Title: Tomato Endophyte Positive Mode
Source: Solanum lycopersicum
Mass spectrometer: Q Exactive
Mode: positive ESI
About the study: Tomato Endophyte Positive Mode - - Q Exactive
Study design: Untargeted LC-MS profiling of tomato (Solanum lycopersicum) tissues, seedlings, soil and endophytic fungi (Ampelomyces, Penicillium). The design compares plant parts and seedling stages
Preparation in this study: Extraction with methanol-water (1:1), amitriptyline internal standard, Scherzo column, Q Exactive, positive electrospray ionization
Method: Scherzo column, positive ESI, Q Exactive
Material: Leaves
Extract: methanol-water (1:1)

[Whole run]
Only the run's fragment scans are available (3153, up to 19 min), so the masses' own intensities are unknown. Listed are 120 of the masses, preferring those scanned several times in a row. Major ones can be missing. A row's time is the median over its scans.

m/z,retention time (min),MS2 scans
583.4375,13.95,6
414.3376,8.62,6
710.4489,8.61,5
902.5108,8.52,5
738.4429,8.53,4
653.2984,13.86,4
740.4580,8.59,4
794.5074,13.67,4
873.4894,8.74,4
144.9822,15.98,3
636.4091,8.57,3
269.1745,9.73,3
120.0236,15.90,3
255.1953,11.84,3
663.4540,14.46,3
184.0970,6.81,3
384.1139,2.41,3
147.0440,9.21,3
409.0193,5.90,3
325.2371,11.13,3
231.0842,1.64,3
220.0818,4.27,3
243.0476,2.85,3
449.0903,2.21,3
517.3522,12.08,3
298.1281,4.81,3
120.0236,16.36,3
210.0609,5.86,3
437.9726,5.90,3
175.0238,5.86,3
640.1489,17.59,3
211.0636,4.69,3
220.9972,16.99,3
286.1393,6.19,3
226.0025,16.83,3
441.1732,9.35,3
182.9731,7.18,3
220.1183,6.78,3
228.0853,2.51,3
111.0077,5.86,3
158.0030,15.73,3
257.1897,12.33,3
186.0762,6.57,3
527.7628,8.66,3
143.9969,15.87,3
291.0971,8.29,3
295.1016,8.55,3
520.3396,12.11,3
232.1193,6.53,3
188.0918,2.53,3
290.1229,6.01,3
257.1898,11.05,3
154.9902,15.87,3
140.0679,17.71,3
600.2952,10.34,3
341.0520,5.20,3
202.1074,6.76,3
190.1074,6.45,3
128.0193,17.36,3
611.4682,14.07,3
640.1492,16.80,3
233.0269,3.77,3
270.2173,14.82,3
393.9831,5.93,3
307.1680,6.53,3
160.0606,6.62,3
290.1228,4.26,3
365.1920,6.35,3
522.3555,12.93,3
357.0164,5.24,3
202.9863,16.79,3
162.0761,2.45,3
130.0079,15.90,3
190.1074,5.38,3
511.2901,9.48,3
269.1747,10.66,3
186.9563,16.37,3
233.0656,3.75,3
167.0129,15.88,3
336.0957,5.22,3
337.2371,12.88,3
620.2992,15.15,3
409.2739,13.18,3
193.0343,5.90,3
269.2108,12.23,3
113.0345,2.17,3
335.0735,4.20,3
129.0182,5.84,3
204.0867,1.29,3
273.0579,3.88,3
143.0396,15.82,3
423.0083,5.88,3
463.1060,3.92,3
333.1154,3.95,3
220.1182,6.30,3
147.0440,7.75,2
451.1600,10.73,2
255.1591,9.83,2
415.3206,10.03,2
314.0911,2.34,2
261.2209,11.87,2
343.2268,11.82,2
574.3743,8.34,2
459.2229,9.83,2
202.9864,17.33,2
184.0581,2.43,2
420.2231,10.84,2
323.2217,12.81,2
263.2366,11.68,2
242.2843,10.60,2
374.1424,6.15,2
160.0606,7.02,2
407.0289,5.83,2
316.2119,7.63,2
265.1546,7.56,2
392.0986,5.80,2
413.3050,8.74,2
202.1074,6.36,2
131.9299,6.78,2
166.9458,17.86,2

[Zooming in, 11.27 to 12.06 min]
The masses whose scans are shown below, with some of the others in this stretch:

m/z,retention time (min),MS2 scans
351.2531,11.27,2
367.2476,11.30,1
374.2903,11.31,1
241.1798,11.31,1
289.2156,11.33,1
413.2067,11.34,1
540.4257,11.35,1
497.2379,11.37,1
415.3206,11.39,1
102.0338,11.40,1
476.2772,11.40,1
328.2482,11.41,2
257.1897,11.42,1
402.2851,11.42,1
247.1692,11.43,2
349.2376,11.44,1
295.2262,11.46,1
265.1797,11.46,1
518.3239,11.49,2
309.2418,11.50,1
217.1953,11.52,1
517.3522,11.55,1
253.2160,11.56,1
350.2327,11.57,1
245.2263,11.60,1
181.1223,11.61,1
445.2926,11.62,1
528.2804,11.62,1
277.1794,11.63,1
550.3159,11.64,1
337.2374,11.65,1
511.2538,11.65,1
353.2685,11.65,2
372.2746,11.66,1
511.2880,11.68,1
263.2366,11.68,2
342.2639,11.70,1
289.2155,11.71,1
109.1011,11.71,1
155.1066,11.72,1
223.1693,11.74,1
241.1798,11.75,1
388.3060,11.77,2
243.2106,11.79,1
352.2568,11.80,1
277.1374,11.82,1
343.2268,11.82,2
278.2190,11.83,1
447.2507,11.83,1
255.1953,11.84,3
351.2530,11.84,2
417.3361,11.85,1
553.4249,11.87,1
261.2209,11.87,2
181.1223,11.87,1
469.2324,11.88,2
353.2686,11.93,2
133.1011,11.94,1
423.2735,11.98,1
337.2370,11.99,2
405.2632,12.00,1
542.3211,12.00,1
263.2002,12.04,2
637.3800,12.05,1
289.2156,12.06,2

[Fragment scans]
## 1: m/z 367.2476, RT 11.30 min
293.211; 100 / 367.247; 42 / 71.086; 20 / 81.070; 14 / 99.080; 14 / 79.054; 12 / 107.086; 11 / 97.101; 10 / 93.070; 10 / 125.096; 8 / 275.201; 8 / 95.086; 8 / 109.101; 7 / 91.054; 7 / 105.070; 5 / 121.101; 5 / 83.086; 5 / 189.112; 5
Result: Tentative composition C21H35O5+. Confidence 0.85.
Assigned peaks: m/z 71.086 C5H11+ | m/z 79.054 C6H7+ | m/z 81.070 C6H9+ | m/z 83.086 C6H11+ | m/z 91.054 C7H7+ | m/z 93.070 C7H9+ | m/z 95.086 C7H11+ | m/z 97.101 C7H13+ | m/z 99.080 C6H11O+ | m/z 105.070 C8H9+ | m/z 107.086 C8H11+ | m/z 109.101 C8H13+ | m/z 121.101 C9H13+ | m/z 125.096 C8H13O+ | m/z 189.112 C9H17O4+ | m/z 275.201 C18H27O2+ | m/z 293.211 C18H29O3+ | m/z 367.247 precursor

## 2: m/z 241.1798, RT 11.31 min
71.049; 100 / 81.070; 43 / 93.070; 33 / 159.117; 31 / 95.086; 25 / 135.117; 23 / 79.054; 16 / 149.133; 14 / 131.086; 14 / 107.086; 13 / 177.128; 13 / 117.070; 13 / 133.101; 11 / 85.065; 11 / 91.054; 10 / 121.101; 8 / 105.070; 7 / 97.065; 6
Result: The ion is C14H25O3+. Confidence 0.99.
Assigned peaks: m/z 71.049 C4H7O+ | m/z 79.054 C6H7+ | m/z 81.070 C6H9+ | m/z 85.065 C5H9O+ | m/z 91.054 C7H7+ | m/z 93.070 C7H9+ | m/z 95.086 C7H11+ | m/z 97.065 C6H9O+ | m/z 105.070 C8H9+ | m/z 107.086 C8H11+ | m/z 117.070 C9H9+ | m/z 121.101 C9H13+ | m/z 131.086 C10H11+ | m/z 135.117 C10H15+ | m/z 149.133 C11H17+ | m/z 159.117 C12H15+ | m/z 177.128 C12H17O+

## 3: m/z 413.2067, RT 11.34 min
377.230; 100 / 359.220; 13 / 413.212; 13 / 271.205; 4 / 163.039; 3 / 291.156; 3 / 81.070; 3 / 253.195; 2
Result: Ion C20H35ClNaO5+, likely [M+Na]+ of C20H35ClO5; structure open. Confidence 0.95.
Assigned peaks: m/z 377.230 C20H34NaO5+ | m/z 413.212 precursor
Chance of each structure for C20H35ClO5 [M+Na]+: CCCCC(O)C(O)C=CC1C(O)CC(Cl)C1CCCCCCC(=O)O (in silico) 0.13 | CC(O)CCCC(O)C=CC1C(O)CC(Cl)C1CCCCCCC(=O)O 0.05 | not listed 0.82

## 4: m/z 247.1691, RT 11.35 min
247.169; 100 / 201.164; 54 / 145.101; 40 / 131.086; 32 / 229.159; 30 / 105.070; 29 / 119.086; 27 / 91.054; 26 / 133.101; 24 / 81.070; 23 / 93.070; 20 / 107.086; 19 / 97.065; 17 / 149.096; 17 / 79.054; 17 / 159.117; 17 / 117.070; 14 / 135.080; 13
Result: The ion is C16H23O2+. Confidence 1.00.
Assigned peaks: m/z 79.054 C6H7+ | m/z 81.070 C6H9+ | m/z 91.054 C7H7+ | m/z 93.070 C7H9+ | m/z 97.065 C6H9O+ | m/z 105.070 C8H9+ | m/z 107.086 C8H11+ | m/z 117.070 C9H9+ | m/z 119.086 C9H11+ | m/z 131.086 C10H11+ | m/z 133.101 C10H13+ | m/z 135.080 C9H11O+ | m/z 145.101 C11H13+ | m/z 149.096 C10H13O+ | m/z 159.117 C12H15+ | m/z 201.164 C15H21+ | m/z 229.159 C16H21O+ | m/z 247.169 precursor

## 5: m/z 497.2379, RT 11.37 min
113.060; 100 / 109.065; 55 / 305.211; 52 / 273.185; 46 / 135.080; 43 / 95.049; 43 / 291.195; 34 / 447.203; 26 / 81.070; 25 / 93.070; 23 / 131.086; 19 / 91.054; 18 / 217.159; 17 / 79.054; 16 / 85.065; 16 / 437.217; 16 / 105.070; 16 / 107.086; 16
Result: The ion is C25H37O10+. Confidence 0.99.
Assigned peaks: m/z 79.054 C6H7+ | m/z 81.070 C6H9+ | m/z 85.065 C5H9O+ | m/z 91.054 C7H7+ | m/z 93.070 C7H9+ | m/z 95.049 C6H7O+ | m/z 105.070 C8H9+ | m/z 107.086 C8H11+ | m/z 109.065 C7H9O+ | m/z 113.060 C6H9O2+ | m/z 131.086 C10H11+ | m/z 135.080 C9H11O+ | m/z 217.159 C15H21O+ | m/z 273.185 C18H25O2+ | m/z 291.195 C18H27O3+ | m/z 305.211 C19H29O3+ | m/z 437.217 C23H33O8+ | m/z 447.203 C24H31O8+

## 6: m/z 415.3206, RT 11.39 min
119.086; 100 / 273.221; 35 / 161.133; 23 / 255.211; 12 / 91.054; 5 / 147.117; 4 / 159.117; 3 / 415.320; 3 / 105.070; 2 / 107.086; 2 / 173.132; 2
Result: The ion is C27H43O3+. Confidence 1.00.
Assigned peaks: m/z 91.054 C7H7+ | m/z 119.086 C9H11+ | m/z 147.117 C11H15+ | m/z 161.133 C12H17+ | m/z 255.211 C19H27+ | m/z 273.221 C19H29O+ | m/z 415.320 precursor

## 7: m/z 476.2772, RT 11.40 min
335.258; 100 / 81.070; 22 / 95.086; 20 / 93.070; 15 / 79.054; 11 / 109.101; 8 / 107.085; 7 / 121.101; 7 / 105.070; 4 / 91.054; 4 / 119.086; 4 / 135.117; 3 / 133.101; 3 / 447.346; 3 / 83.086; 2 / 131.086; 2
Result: LPE 18:3, C23H42NO7P, [M+H]+; lysophosphatidylethanolamine by its class-specific fragments. Double-bond position and branching are not determined.
Assigned peaks: m/z 79.054 C6H7+ | m/z 81.070 C6H9+ | m/z 91.054 C7H7+ | m/z 93.070 C7H9+ | m/z 95.086 C7H11+ | m/z 105.070 C8H9+ | m/z 107.085 C8H11+ | m/z 109.101 C8H13+ | m/z 119.086 C9H11+ | m/z 121.101 C9H13+ | m/z 335.258 C21H35O3+

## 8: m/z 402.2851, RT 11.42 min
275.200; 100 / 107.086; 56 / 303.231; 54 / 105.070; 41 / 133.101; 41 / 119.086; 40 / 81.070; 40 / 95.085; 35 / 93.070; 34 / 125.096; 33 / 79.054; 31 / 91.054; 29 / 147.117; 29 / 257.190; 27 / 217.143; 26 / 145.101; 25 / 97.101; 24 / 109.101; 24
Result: A weak lead: MG 18:3;O2, C21H36O6, [M+NH4]+. Confidence 0.54.
Assigned peaks: m/z 79.054 C6H7+ | m/z 81.070 C6H9+ | m/z 91.054 C7H7+ | m/z 93.070 C7H9+ | m/z 95.085 C7H11+ | m/z 97.101 C7H13+ | m/z 105.070 C8H9+ | m/z 107.086 C8H11+ | m/z 109.101 C8H13+ | m/z 119.086 C9H11+ | m/z 125.096 C8H13O+ | m/z 133.101 C10H13+ | m/z 145.101 C11H13+ | m/z 147.117 C11H15+ | m/z 217.143 C11H21O4+ | m/z 257.190 C18H25O+ | m/z 275.200 C18H27O2+ | m/z 303.231 C20H31O2+

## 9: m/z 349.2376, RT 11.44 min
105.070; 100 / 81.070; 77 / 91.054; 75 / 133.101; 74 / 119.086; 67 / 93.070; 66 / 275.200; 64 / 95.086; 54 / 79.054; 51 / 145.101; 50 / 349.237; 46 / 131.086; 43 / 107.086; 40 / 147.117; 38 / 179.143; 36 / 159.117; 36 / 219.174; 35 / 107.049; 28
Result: The ion is C21H33O4+. Confidence 1.00.
Assigned peaks: m/z 79.054 C6H7+ | m/z 81.070 C6H9+ | m/z 91.054 C7H7+ | m/z 93.070 C7H9+ | m/z 95.086 C7H11+ | m/z 105.070 C8H9+ | m/z 107.049 C7H7O+ | m/z 107.086 C8H11+ | m/z 119.086 C9H11+ | m/z 131.086 C10H11+ | m/z 133.101 C10H13+ | m/z 145.101 C11H13+ | m/z 147.117 C11H15+ | m/z 159.117 C12H15+ | m/z 179.143 C12H19O+ | m/z 219.174 C15H23O+ | m/z 275.200 C18H27O2+ | m/z 349.237 precursor
Chance of each structure for C21H34O5 [M+H-H2O]+: CCC=CCC1C(=O)C=CC1CCCCCCCC(=O)OCC(O)CO 0.21 | not listed 0.79

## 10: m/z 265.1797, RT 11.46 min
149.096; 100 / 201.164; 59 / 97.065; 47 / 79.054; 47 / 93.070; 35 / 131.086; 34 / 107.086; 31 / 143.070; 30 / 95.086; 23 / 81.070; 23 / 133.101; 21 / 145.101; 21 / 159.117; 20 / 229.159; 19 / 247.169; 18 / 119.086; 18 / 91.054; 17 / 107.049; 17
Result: A weak lead: FA 16:4;O, C16H24O3, [M+H]+. Confidence 0.56.
Assigned peaks: m/z 79.054 C6H7+ | m/z 81.070 C6H9+ | m/z 91.054 C7H7+ | m/z 93.070 C7H9+ | m/z 95.086 C7H11+ | m/z 97.065 C6H9O+ | m/z 107.049 C7H7O+ | m/z 107.086 C8H11+ | m/z 119.086 C9H11+ | m/z 131.086 C10H11+ | m/z 133.101 C10H13+ | m/z 143.070 C7H11O3+ | m/z 145.101 C11H13+ | m/z 149.096 C10H13O+ | m/z 159.117 C12H15+ | m/z 201.164 C15H21+ | m/z 229.159 C16H21O+ | m/z 247.169 C16H23O2+

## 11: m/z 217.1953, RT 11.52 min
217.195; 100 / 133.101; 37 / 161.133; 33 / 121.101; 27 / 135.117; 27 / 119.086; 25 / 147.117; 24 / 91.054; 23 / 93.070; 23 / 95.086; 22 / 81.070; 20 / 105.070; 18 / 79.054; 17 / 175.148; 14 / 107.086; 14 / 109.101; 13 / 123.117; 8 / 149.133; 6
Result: The ion is C16H25+. Confidence 1.00.
Assigned peaks: m/z 79.054 C6H7+ | m/z 81.070 C6H9+ | m/z 91.054 C7H7+ | m/z 93.070 C7H9+ | m/z 95.086 C7H11+ | m/z 105.070 C8H9+ | m/z 107.086 C8H11+ | m/z 109.101 C8H13+ | m/z 119.086 C9H11+ | m/z 121.101 C9H13+ | m/z 123.117 C9H15+ | m/z 133.101 C10H13+ | m/z 135.117 C10H15+ | m/z 147.117 C11H15+ | m/z 149.133 C11H17+ | m/z 161.133 C12H17+ | m/z 175.148 C13H19+ | m/z 217.195 precursor

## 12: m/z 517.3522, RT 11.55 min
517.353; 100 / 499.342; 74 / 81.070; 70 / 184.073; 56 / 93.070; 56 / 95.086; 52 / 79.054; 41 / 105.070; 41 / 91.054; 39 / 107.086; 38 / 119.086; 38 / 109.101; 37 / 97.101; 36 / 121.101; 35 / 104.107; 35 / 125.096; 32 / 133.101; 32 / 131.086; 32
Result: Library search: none. No confident formula. Neutral losses: H2O to 499.342. Small ions: 133.101 C10H13+, 131.086 C10H11+, 125.096 C8H13O+, 121.101 C9H13+, 119.086 C9H11+, 109.101 C8H13+, 107.086 C8H11+, 105.070 C8H9+, 104.107 C5H14NO+, 97.101 C7H13+, 95.086 C7H11+, 93.070 C7H9+, 91.054 C7H7+, 81.070 C6H9+, 79.054 C6H7+.

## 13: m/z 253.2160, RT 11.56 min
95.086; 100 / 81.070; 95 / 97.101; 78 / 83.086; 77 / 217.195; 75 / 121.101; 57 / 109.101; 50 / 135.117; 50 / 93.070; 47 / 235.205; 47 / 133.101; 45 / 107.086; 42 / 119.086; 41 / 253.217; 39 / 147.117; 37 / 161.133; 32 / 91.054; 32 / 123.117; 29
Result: The ion is C16H29O2+. Confidence 1.00. Likely class: Fatty Acyls.
Assigned peaks: m/z 81.070 C6H9+ | m/z 83.086 C6H11+ | m/z 91.054 C7H7+ | m/z 93.070 C7H9+ | m/z 95.086 C7H11+ | m/z 97.101 C7H13+ | m/z 107.086 C8H11+ | m/z 109.101 C8H13+ | m/z 119.086 C9H11+ | m/z 121.101 C9H13+ | m/z 123.117 C9H15+ | m/z 133.101 C10H13+ | m/z 135.117 C10H15+ | m/z 217.195 C16H25+ | m/z 235.205 C16H27O+ | m/z 253.217 precursor

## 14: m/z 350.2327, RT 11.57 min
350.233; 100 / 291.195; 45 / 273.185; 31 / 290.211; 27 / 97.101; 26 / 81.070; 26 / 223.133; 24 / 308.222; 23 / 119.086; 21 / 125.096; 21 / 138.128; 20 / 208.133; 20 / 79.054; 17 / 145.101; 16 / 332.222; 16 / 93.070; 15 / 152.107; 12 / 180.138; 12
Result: The ion is C20H32NO4+. Confidence 0.99.
Assigned peaks: m/z 79.054 C6H7+ | m/z 81.070 C6H9+ | m/z 93.070 C7H9+ | m/z 97.101 C7H13+ | m/z 119.086 C9H11+ | m/z 125.096 C8H13O+ | m/z 138.128 C9H16N+ | m/z 145.101 C11H13+ | m/z 152.107 C9H14NO+ | m/z 180.138 C11H18NO+ | m/z 208.133 C12H18NO2+ | m/z 223.133 C13H19O3+ | m/z 273.185 C18H25O2+ | m/z 290.211 C18H28NO2+ | m/z 291.195 C18H27O3+ | m/z 308.222 C18H30NO3+ | m/z 332.222 C20H30NO3+ | m/z 350.233 precursor

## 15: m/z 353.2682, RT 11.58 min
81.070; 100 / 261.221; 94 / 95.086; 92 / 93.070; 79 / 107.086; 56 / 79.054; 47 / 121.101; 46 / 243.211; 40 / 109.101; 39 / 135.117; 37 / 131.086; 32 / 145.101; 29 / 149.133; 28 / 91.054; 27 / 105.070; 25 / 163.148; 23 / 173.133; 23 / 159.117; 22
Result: Lipid MG 18:3 (C21H36O4, [M+H]+); chains and positions are not fixed. Confidence 0.93.
Assigned peaks: m/z 79.054 C6H7+ | m/z 81.070 C6H9+ | m/z 91.054 C7H7+ | m/z 93.070 C7H9+ | m/z 95.086 C7H11+ | m/z 105.070 C8H9+ | m/z 107.086 C8H11+ | m/z 109.101 C8H13+ | m/z 121.101 C9H13+ | m/z 131.086 C10H11+ | m/z 135.117 C10H15+ | m/z 145.101 C11H13+ | m/z 149.133 C11H17+ | m/z 159.117 C12H15+ | m/z 163.148 C12H19+ | m/z 173.133 C13H17+ | m/z 243.211 C18H27+ | m/z 261.221 C18H29O+

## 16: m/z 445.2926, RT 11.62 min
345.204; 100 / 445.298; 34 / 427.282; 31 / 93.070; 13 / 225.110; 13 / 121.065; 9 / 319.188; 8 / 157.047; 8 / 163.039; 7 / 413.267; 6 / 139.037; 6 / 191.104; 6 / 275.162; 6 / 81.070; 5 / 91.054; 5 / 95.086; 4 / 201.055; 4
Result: Tentative composition C25H42NaO5+. Confidence 0.70.
Assigned peaks: m/z 81.070 C6H9+ | m/z 91.054 C7H7+ | m/z 93.070 C7H9+ | m/z 95.086 C7H11+ | m/z 121.065 C8H9O+ | m/z 139.037 C5H8NaO3+ | m/z 157.047 C5H10NaO4+ | m/z 163.039 C9H7O3+ | m/z 191.104 C10H16NaO2+ | m/z 225.110 C10H18NaO4+ | m/z 275.162 C15H24NaO3+ | m/z 319.188 C17H28NaO4+ | m/z 345.204 C19H30NaO4+ | m/z 413.267 C24H38NaO4+ | m/z 427.282 C25H40NaO4+ | m/z 445.298 precursor

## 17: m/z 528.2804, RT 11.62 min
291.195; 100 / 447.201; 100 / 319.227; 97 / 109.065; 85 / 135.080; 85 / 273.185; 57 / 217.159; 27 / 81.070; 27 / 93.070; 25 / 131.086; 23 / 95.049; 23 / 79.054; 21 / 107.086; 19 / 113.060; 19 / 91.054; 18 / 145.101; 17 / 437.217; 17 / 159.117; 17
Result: Ion C26H42NO10+, likely [M+NH4]+ of C26H38O10; structure open. Confidence 0.99.
Assigned peaks: m/z 79.054 C6H7+ | m/z 81.070 C6H9+ | m/z 91.054 C7H7+ | m/z 93.070 C7H9+ | m/z 95.049 C6H7O+ | m/z 107.086 C8H11+ | m/z 109.065 C7H9O+ | m/z 113.060 C6H9O2+ | m/z 131.086 C10H11+ | m/z 135.080 C9H11O+ | m/z 145.101 C11H13+ | m/z 159.117 C12H15+ | m/z 217.159 C15H21O+ | m/z 273.185 C18H25O2+ | m/z 291.195 C18H27O3+ | m/z 319.227 C20H31O3+ | m/z 437.217 C23H33O8+ | m/z 447.201 C24H31O8+

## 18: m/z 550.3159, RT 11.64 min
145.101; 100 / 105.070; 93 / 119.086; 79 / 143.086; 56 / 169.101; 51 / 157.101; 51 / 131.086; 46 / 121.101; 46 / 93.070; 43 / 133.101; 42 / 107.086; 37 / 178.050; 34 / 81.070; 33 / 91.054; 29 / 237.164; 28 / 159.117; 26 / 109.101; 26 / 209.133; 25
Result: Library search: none. Ranked ion formulas (unconfirmed): C33H44NO6+ 0.77; C26H49NO9P+ 0.21. If C33H44NO6+: fragments: 237.164 C18H21+, 209.133 C16H17+, 178.050 C9H8NO3+, 169.101 C13H13+, 159.117 C12H15+, 157.101 C12H13+, 145.101 C11H13+, 143.086 C11H11+, 133.101 C10H13+, 131.086 C10H11+, 121.101 C9H13+, 119.086 C9H11+, 109.101 C8H13+, 107.086 C8H11+, 105.070 C8H9+, 93.070 C7H9+, 91.054 C7H7+, 81.070 C6H9+.

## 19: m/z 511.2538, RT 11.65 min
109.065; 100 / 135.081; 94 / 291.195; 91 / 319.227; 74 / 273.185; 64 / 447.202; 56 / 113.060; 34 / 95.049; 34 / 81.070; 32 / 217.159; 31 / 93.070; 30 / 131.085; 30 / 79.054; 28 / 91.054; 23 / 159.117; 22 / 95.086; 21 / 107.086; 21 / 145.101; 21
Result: Comes out with scan 17, and the two masses fit one molecule, C26H38O10, as [M+NH4]+ there and [M+H]+ here. That would make the ion C26H39O10+.
Assigned peaks: m/z 79.054 C6H7+ | m/z 81.070 C6H9+ | m/z 91.054 C7H7+ | m/z 93.070 C7H9+ | m/z 95.049 C6H7O+ | m/z 95.086 C7H11+ | m/z 107.086 C8H11+ | m/z 109.065 C7H9O+ | m/z 113.060 C6H9O2+ | m/z 131.085 C10H11+ | m/z 135.081 C9H11O+ | m/z 145.101 C11H13+ | m/z 159.117 C12H15+ | m/z 217.159 C15H21O+ | m/z 273.185 C18H25O2+ | m/z 291.195 C18H27O3+ | m/z 319.227 C20H31O3+ | m/z 447.202 C24H31O8+

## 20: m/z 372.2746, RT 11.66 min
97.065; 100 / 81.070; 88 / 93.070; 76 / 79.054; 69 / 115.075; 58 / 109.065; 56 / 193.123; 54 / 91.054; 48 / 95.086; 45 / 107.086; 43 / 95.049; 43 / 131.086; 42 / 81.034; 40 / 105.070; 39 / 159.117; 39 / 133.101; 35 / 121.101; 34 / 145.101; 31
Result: Ion C20H38NO5+, likely [M+NH4]+ of C20H34O5; structure open. Confidence 0.87.
Assigned peaks: m/z 79.054 C6H7+ | m/z 81.034 C5H5O+ | m/z 81.070 C6H9+ | m/z 91.054 C7H7+ | m/z 93.070 C7H9+ | m/z 95.049 C6H7O+ | m/z 95.086 C7H11+ | m/z 97.065 C6H9O+ | m/z 105.070 C8H9+ | m/z 107.086 C8H11+ | m/z 109.065 C7H9O+ | m/z 115.075 C6H11O2+ | m/z 121.101 C9H13+ | m/z 131.086 C10H11+ | m/z 133.101 C10H13+ | m/z 145.101 C11H13+ | m/z 159.117 C12H15+ | m/z 193.123 C12H17O2+
Chance of each structure for C20H34O5 [M+NH4]+: CCOC(=O)CCCCCCCC1OC1CC1OC1CC1OC1CC 0.19 | not listed 0.81

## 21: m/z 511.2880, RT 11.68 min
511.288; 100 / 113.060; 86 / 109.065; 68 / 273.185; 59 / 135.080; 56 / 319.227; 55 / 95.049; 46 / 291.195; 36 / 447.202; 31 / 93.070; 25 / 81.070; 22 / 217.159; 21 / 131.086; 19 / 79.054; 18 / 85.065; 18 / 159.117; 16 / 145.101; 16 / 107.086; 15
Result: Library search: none. Ranked ion formulas (unconfirmed): C27H43O9+ 0.18. Small ions: 159.117 C12H15+, 145.101 C11H13+, 135.080 C9H11O+, 131.086 C10H11+, 113.060 C6H9O2+, 109.065 C7H9O+, 107.086 C8H11+, 95.049 C6H7O+, 93.070 C7H9+, 85.065 C5H9O+, 81.070 C6H9+, 79.054 C6H7+.

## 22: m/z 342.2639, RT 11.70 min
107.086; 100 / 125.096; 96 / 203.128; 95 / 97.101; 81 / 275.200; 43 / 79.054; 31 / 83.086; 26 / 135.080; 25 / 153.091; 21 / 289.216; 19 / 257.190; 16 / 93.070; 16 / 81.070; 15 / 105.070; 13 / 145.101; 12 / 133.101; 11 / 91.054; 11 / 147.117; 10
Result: The ion is C19H36NO4+. Confidence 0.98.
Assigned peaks: m/z 79.054 C6H7+ | m/z 81.070 C6H9+ | m/z 83.086 C6H11+ | m/z 91.054 C7H7+ | m/z 93.070 C7H9+ | m/z 97.101 C7H13+ | m/z 105.070 C8H9+ | m/z 107.086 C8H11+ | m/z 125.096 C8H13O+ | m/z 133.101 C10H13+ | m/z 135.080 C9H11O+ | m/z 145.101 C11H13+ | m/z 147.117 C11H15+ | m/z 153.091 C9H13O2+ | m/z 203.128 C10H19O4+ | m/z 257.190 C18H25O+ | m/z 275.200 C18H27O2+ | m/z 289.216 C19H29O2+

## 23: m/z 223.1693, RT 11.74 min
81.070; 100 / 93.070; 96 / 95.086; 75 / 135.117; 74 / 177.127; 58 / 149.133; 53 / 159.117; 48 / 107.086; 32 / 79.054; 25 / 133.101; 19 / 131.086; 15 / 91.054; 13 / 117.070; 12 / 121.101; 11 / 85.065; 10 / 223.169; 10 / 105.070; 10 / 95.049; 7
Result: The ion is C14H23O2+. Confidence 1.00.
Assigned peaks: m/z 79.054 C6H7+ | m/z 81.070 C6H9+ | m/z 85.065 C5H9O+ | m/z 91.054 C7H7+ | m/z 93.070 C7H9+ | m/z 95.049 C6H7O+ | m/z 95.086 C7H11+ | m/z 105.070 C8H9+ | m/z 107.086 C8H11+ | m/z 117.070 C9H9+ | m/z 121.101 C9H13+ | m/z 133.101 C10H13+ | m/z 135.117 C10H15+ | m/z 149.133 C11H17+ | m/z 159.117 C12H15+ | m/z 177.127 C12H17O+ | m/z 223.169 precursor

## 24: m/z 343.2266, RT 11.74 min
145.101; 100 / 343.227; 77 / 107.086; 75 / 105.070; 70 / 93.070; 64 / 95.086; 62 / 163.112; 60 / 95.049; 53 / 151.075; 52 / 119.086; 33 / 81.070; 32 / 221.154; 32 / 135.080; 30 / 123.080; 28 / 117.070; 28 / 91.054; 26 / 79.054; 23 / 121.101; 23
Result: The ion is C22H31O3+. Confidence 1.00.
Assigned peaks: m/z 79.054 C6H7+ | m/z 81.070 C6H9+ | m/z 91.054 C7H7+ | m/z 93.070 C7H9+ | m/z 95.049 C6H7O+ | m/z 95.086 C7H11+ | m/z 105.070 C8H9+ | m/z 107.086 C8H11+ | m/z 117.070 C9H9+ | m/z 119.086 C9H11+ | m/z 121.101 C9H13+ | m/z 123.080 C8H11O+ | m/z 135.080 C9H11O+ | m/z 145.101 C11H13+ | m/z 151.075 C9H11O2+ | m/z 163.112 C11H15O+ | m/z 221.154 C14H21O2+ | m/z 343.227 precursor

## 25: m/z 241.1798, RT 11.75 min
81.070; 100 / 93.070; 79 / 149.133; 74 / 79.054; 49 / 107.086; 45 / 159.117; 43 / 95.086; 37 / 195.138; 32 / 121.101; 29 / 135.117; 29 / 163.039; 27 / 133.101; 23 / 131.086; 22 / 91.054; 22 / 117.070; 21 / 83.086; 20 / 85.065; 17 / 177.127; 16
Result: A weak lead: FA 12:2;O ethyl ester, C14H24O3, [M+H]+. Confidence 0.58.
Assigned peaks: m/z 79.054 C6H7+ | m/z 81.070 C6H9+ | m/z 83.086 C6H11+ | m/z 85.065 C5H9O+ | m/z 91.054 C7H7+ | m/z 93.070 C7H9+ | m/z 95.086 C7H11+ | m/z 107.086 C8H11+ | m/z 117.070 C9H9+ | m/z 121.101 C9H13+ | m/z 131.086 C10H11+ | m/z 135.117 C10H15+ | m/z 149.133 C11H17+ | m/z 159.117 C12H15+ | m/z 177.127 C12H17O+ | m/z 195.138 C12H19O2+

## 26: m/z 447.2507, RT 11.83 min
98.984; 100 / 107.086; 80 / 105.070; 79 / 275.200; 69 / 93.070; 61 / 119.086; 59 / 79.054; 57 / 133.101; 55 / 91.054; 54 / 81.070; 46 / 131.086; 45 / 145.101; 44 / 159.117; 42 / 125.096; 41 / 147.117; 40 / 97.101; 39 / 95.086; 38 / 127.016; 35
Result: Best formula C24H40O5 as [M+K]+; not identified further.
Assigned peaks: m/z 79.054 C6H7+ | m/z 81.070 C6H9+ | m/z 91.054 C7H7+ | m/z 93.070 C7H9+ | m/z 95.086 C7H11+ | m/z 97.101 C7H13+ | m/z 98.984 C2H4KO2+ | m/z 105.070 C8H9+ | m/z 107.086 C8H11+ | m/z 119.086 C9H11+ | m/z 125.096 C8H13O+ | m/z 127.016 C4H8KO2+ | m/z 131.086 C10H11+ | m/z 133.101 C10H13+ | m/z 145.101 C11H13+ | m/z 147.117 C11H15+ | m/z 159.117 C12H15+ | m/z 275.200 C18H27O2+

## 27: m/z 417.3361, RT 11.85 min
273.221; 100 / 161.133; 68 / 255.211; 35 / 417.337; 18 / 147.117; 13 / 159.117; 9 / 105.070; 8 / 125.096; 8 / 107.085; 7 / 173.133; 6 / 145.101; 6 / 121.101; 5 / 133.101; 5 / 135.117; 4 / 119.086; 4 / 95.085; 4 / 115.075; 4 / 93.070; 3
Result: [M+H]+, C27H44O3, CC1CCC2(OC1)OC1CC3C4CCC5CC(O)CCC5(C)C4CCC3(C)C1C2C, Tigogenin [level 2] Isomers are not excluded. Compound class: Lipids and lipid-like molecules > Prenol lipids.
Assigned peaks: m/z 93.070 C7H9+ | m/z 95.085 C7H11+ | m/z 105.070 C8H9+ | m/z 107.085 C8H11+ | m/z 119.086 C9H11+ | m/z 121.101 C9H13+ | m/z 125.096 C8H13O+ | m/z 133.101 C10H13+ | m/z 135.117 C10H15+ | m/z 145.101 C11H13+ | m/z 147.117 C11H15+ | m/z 159.117 C12H15+ | m/z 161.133 C12H17+ | m/z 173.133 C13H17+ | m/z 255.211 C19H27+ | m/z 273.221 C19H29O+ | m/z 417.337 precursor

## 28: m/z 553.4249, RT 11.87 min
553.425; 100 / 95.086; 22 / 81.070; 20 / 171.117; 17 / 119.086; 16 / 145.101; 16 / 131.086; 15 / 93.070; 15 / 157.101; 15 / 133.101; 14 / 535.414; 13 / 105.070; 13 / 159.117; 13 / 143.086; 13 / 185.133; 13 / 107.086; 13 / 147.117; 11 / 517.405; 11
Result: Tentative composition C36H57O4+. Confidence 0.52.
Assigned peaks: m/z 81.070 C6H9+ | m/z 93.070 C7H9+ | m/z 95.086 C7H11+ | m/z 105.070 C8H9+ | m/z 107.086 C8H11+ | m/z 119.086 C9H11+ | m/z 131.086 C10H11+ | m/z 133.101 C10H13+ | m/z 143.086 C11H11+ | m/z 145.101 C11H13+ | m/z 147.117 C11H15+ | m/z 157.101 C12H13+ | m/z 159.117 C12H15+ | m/z 171.117 C13H15+ | m/z 185.133 C14H17+ | m/z 517.405 C36H53O2+ | m/z 535.414 C36H55O3+ | m/z 553.425 precursor

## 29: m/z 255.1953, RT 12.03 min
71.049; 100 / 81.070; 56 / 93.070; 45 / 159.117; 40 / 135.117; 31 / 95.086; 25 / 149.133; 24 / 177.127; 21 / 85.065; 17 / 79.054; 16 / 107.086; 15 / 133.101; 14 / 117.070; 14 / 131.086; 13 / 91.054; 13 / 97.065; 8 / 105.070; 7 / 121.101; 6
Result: The ion is C15H27O3+. Confidence 0.99.
Assigned peaks: m/z 71.049 C4H7O+ | m/z 79.054 C6H7+ | m/z 81.070 C6H9+ | m/z 85.065 C5H9O+ | m/z 91.054 C7H7+ | m/z 93.070 C7H9+ | m/z 95.086 C7H11+ | m/z 97.065 C6H9O+ | m/z 105.070 C8H9+ | m/z 107.086 C8H11+ | m/z 117.070 C9H9+ | m/z 121.101 C9H13+ | m/z 131.086 C10H11+ | m/z 133.101 C10H13+ | m/z 135.117 C10H15+ | m/z 149.133 C11H17+ | m/z 159.117 C12H15+ | m/z 177.127 C12H17O+

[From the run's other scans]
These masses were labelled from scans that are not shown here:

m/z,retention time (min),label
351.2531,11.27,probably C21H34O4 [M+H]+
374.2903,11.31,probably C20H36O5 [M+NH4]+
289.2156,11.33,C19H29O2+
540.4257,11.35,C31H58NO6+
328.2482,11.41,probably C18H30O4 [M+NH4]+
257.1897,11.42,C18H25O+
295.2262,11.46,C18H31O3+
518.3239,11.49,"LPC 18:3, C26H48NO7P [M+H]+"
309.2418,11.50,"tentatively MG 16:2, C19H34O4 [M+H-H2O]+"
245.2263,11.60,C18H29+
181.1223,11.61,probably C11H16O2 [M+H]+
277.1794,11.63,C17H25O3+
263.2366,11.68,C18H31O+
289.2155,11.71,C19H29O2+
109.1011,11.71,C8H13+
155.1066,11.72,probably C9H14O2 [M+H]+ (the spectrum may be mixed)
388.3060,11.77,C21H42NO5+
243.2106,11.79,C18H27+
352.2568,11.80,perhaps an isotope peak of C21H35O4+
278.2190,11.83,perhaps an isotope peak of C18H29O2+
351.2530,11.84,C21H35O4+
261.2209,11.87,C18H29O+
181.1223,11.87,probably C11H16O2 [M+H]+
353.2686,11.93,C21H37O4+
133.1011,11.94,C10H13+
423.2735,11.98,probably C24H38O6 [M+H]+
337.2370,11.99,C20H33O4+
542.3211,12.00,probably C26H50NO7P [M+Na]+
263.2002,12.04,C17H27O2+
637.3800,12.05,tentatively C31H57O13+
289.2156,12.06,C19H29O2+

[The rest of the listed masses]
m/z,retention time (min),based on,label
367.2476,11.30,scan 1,tentatively C21H35O5+
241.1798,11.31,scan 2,C14H25O3+
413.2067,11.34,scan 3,probably C20H35ClO5 [M+Na]+
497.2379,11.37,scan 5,C25H37O10+
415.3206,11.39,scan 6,C27H43O3+
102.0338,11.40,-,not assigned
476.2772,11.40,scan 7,"LPE 18:3, C23H42NO7P [M+H]+"
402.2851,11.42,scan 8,"tentatively MG 18:3;O2, C21H36O6 [M+NH4]+"
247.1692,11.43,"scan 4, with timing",probably [M+H-H2O]+ of the molecule that gives 265.1797 (tentatively FA 16:4;O)
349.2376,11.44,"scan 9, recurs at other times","C21H33O4+ (perhaps background, or a peak's tail)"
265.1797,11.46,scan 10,"tentatively FA 16:4;O, C16H24O3 [M+H]+"
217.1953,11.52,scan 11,C16H25+
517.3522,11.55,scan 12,not assigned
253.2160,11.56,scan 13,C16H29O2+
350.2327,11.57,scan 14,C20H32NO4+
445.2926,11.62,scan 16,tentatively C25H42NaO5+
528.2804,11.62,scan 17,probably C26H38O10 [M+NH4]+
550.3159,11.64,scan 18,not assigned
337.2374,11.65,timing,probably [M+H-H2O]+ of the molecule that gives 372.2746 (C20H34O5)
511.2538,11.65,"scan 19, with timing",probably [M+H]+ of the molecule that gives 528.2804 (C26H38O10)
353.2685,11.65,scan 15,"MG 18:3, C21H36O4 [M+H]+"
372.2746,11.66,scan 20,probably C20H34O5 [M+NH4]+
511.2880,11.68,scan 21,not assigned
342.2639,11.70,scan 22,C19H36NO4+
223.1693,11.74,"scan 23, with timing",probably [M+H-H2O]+ of the molecule that gives 241.1798 (tentatively FA 12:2;O ethyl ester)
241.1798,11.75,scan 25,"tentatively FA 12:2;O ethyl ester, C14H24O3 [M+H]+"
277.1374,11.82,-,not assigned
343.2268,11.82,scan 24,C22H31O3+
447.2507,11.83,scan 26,probably C24H40O5 [M+K]+
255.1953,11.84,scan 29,C15H27O3+
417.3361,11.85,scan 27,"putatively Tigogenin, C27H44O3 [M+H]+"
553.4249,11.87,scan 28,tentatively C36H57O4+
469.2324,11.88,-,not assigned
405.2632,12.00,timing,probably [M+H-H2O]+ of the molecule that gives 423.2735 (C24H38O6)

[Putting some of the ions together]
- At 11.46 min, 2 masses probably come from one molecule, tentatively FA 16:4;O (C16H24O3): 265.1797 [M+H]+ and 247.1692 [M+H-H2O]+.
- At 11.62 min, 2 masses probably come from one molecule, C26H38O10: 528.2804 [M+NH4]+ and 511.2538 [M+H]+.
- At 11.66 min, 2 masses probably come from one molecule, C20H34O5: 372.2746 [M+NH4]+ and 337.2374 [M+H-H2O]+.
- At 11.75 min, 2 masses probably come from one molecule, tentatively FA 12:2;O ethyl ester (C14H24O3): 241.1798 [M+H]+ and 223.1693 [M+H-H2O]+.
- At 11.98 min, 2 masses probably come from one molecule, C24H38O6: 423.2735 [M+H]+ and 405.2632 [M+H-H2O]+.